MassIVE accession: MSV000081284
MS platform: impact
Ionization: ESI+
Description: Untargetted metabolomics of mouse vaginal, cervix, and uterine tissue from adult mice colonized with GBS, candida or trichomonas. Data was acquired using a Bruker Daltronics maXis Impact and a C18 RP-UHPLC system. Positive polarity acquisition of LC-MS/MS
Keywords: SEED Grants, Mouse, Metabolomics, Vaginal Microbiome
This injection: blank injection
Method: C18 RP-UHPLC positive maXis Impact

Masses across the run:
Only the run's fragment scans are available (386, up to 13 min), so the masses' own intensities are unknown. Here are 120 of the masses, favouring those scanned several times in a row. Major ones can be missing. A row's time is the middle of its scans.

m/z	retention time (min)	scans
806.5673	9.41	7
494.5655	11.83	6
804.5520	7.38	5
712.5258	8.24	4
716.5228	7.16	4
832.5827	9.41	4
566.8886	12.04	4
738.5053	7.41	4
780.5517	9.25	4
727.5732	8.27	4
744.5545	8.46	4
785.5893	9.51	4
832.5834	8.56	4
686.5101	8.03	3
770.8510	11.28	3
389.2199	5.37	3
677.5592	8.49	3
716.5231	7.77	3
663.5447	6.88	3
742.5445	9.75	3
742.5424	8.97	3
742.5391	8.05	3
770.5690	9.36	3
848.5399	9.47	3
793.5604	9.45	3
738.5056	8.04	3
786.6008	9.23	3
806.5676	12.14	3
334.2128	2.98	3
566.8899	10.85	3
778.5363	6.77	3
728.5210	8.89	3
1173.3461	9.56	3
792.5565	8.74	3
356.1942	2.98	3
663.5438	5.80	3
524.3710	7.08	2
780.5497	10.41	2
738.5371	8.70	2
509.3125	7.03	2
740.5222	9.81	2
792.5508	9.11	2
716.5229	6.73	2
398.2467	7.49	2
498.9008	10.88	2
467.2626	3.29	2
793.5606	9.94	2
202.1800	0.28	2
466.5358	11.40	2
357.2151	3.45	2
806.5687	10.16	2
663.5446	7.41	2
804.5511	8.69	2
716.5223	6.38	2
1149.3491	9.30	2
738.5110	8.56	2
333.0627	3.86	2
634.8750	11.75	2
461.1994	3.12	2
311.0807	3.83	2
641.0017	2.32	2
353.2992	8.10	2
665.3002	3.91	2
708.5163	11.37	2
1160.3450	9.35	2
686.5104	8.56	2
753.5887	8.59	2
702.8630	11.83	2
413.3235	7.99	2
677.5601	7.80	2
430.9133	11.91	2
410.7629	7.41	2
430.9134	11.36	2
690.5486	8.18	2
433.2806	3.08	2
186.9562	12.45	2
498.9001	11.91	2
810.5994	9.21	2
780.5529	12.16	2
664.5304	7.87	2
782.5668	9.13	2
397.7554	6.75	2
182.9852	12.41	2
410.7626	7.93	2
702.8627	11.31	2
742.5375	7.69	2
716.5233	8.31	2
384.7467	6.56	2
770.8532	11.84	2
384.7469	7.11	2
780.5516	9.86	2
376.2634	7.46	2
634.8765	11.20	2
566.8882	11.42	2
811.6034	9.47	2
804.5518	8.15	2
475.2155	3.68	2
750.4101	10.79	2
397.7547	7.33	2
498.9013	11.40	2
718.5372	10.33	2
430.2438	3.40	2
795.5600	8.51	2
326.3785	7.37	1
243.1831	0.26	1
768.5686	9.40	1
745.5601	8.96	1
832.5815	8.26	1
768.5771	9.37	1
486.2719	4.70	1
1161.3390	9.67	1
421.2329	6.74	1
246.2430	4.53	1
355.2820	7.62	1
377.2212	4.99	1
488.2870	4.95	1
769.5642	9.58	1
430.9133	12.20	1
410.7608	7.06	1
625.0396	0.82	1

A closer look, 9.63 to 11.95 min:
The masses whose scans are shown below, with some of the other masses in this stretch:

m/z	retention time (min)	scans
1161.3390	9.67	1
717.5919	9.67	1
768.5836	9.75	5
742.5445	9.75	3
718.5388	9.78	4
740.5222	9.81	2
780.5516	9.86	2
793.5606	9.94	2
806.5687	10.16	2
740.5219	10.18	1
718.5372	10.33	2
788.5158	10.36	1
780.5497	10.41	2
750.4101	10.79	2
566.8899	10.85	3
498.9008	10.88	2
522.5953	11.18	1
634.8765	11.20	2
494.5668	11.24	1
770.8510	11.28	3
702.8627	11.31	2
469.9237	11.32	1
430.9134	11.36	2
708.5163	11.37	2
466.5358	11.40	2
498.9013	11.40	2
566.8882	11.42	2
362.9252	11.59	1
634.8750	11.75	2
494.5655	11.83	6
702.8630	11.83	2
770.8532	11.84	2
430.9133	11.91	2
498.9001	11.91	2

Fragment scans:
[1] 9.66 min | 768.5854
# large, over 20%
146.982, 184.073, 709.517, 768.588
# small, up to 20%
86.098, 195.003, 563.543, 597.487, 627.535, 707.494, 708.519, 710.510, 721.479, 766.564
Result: No formula scored well. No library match. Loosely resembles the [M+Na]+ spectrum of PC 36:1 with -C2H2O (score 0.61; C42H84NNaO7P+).

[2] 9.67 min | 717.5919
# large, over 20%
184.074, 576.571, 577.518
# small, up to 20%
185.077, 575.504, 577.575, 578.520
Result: Losses from the precursor: C2H8NO4P to 576.571. Best ion formula, uncertain: C40H82N2O6P+.

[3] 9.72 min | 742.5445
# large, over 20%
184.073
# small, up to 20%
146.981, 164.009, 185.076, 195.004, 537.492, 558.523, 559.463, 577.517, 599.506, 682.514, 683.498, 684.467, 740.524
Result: Best ion formula, uncertain: C41H77NO8P+.

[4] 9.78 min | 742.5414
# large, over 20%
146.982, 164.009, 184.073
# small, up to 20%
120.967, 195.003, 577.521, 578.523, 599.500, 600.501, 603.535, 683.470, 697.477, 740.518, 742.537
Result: Assigned ions: 697.477 C39H70O8P+, 600.501 C38H66NO4+, 577.521 C37H69O4+. Best ion formula, uncertain: C41H77NO8P+.

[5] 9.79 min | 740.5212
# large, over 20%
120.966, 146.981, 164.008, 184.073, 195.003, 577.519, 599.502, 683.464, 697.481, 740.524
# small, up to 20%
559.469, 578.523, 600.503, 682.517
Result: Ion formula C39H76NNaO8P+; adduct and structure open. Class: Glycerophospholipids. This ion alone may not settle the call.

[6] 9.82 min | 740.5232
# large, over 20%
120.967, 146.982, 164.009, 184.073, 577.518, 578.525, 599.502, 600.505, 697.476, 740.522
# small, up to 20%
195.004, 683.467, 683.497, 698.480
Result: Losses from the precursor: C2H8NO4P to 599.502. Assigned ions: 697.476 C37H71NaO8P+, 599.502 C37H68NaO4+, 164.009 C2H8NNaO4P+, 146.982 C2H5NaO4P+. Best ion formula, uncertain: C39H76NNaO8P+. Class: Glycerophospholipids.

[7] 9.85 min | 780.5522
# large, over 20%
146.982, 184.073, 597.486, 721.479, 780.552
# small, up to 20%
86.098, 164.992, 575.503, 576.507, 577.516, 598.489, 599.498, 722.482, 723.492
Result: Losses from the precursor: C3H9N to 721.479. Fragment formulas: 721.479 C39H71NaO8P+, 146.982 C2H5NaO4P+. Best ion formula, uncertain: C42H80NNaO8P+.

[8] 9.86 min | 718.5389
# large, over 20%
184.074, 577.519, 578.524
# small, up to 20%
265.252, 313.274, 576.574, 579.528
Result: Assigned product ions: 577.519 C37H69O4+, 576.574 C38H74NO2+, 313.274 C19H37O3+, 265.252 C18H33O+. Ion formula C39H77NO8P+; adduct and structure open. Class: Glycerophospholipids.

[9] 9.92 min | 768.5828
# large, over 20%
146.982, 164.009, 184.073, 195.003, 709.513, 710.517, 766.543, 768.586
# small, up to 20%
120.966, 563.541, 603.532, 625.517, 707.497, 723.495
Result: Losses from the precursor: C3H9N to 709.513. Best ion formula, uncertain: C44H81NO7P+. What was isolated is the M+2 isotope of that ion.

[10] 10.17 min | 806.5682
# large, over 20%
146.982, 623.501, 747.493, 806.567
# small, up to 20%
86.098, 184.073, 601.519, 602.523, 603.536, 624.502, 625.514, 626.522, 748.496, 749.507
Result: Losses from the precursor: C3H9N to 747.493. Assigned product ions: 749.507 C41H75NaO8P+, 747.493 C41H73NaO8P+, 626.522 C35H74NNaO4P+, 146.982 C2H5NaO4P+. Best ion formula, uncertain: C44H82NNaO8P+. Class: Glycerophospholipids.

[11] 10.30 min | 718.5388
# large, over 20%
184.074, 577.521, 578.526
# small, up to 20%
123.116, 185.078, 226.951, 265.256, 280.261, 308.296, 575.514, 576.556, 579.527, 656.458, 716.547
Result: Assigned ions: 577.521 C37H69O4+, 308.296 C20H38NO+, 123.116 C9H15+. Ion formula C39H77NO8P+; adduct and structure open.

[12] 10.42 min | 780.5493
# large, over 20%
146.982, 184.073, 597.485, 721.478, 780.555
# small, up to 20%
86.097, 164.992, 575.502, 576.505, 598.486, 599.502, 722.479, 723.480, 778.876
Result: Losses from the precursor: C3H9N to 721.478. Assigned product ions: 721.478 C39H71NaO8P+, 164.992 C2H7NaO5P+, 146.982 C2H5NaO4P+, 86.097 C5H12N+. Best ion formula, uncertain: C42H80NNaO8P+.

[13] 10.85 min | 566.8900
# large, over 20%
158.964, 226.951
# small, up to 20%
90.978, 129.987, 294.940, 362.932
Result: Reads as salt cluster ion.

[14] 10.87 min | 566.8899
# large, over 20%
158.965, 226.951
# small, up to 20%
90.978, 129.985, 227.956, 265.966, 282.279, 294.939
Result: Reads as salt cluster ion.

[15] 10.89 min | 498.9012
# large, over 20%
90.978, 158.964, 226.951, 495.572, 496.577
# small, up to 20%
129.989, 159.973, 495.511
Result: Reads as salt cluster ion.

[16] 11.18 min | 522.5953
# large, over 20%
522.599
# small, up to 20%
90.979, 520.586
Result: Ion formula C36H76N+; adduct and structure open. This scan alone may not settle the call.

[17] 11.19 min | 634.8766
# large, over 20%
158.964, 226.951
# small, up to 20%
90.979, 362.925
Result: Reads as salt cluster ion.

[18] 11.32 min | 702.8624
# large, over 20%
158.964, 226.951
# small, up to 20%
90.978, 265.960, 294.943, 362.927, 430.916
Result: Reads as salt cluster ion. This scan alone may not settle the call.

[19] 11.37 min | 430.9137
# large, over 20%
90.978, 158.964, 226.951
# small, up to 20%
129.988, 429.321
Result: Reads as salt cluster ion.

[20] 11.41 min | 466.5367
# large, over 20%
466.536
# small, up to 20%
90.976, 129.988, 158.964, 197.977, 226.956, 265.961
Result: Reads as inorganic or metal-containing ion.

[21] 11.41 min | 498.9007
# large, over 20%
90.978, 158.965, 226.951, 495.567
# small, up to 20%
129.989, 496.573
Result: Reads as salt cluster ion.

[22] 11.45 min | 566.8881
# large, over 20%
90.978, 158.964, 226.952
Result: Reads as salt cluster ion.

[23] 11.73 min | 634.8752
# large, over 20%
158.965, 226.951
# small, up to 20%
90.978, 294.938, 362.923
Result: Reads as salt cluster ion.

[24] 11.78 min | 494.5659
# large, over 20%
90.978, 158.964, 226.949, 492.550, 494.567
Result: Reads as inorganic or metal-containing ion. This scan alone may not settle the call.

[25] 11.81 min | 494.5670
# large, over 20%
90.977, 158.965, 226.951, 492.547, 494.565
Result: Reads as inorganic or metal-containing ion. This scan alone may not settle the call.

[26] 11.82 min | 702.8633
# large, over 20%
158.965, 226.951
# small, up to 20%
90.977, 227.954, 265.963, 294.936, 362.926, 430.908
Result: Reads as salt cluster ion. This scan alone may not settle the call.

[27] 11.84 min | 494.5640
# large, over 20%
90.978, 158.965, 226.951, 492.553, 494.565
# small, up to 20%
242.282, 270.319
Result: Reads as inorganic or metal-containing ion. This scan alone may not settle the call.

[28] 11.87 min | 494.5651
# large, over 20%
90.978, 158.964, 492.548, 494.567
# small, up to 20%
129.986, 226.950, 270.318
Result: Reads as inorganic or metal-containing ion. This scan alone may not settle the call.

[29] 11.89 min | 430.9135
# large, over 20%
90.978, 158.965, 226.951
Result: Reads as salt cluster ion.

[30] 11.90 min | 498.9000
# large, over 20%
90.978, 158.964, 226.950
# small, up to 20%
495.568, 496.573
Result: Reads as salt cluster ion.

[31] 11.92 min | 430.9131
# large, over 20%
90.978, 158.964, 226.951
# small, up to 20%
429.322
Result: Reads as salt cluster ion.

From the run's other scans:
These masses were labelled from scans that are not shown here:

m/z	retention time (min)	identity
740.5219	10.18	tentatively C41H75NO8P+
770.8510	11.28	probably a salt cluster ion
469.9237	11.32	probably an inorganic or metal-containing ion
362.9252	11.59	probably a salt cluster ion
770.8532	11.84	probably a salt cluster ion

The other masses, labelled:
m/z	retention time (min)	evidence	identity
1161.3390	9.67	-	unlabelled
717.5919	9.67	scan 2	tentatively C40H82N2O6P+
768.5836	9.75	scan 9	perhaps an isotope peak of C44H81NO7P+
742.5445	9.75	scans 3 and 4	tentatively C41H77NO8P+
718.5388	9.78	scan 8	C39H77NO8P+
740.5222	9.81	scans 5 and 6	probably C39H76NNaO8P+
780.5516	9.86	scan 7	tentatively C42H80NNaO8P+
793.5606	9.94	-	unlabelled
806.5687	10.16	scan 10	tentatively C44H82NNaO8P+
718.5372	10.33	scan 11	C39H77NO8P+
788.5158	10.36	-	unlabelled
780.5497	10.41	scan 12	tentatively C42H80NNaO8P+
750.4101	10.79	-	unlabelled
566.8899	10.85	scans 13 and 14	probably a salt cluster ion
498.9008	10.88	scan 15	probably a salt cluster ion
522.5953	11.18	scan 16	probably C36H76N+
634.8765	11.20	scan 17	probably a salt cluster ion
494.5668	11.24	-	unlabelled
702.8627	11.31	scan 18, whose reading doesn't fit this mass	unlabelled
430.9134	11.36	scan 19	probably a salt cluster ion
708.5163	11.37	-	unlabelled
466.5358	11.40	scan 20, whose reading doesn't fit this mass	unlabelled
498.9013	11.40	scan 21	probably a salt cluster ion
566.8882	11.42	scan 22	probably a salt cluster ion
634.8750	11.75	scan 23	probably a salt cluster ion
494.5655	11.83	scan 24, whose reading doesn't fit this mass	unlabelled
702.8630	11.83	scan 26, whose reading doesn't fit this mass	unlabelled
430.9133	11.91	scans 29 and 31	probably a salt cluster ion
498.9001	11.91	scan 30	probably a salt cluster ion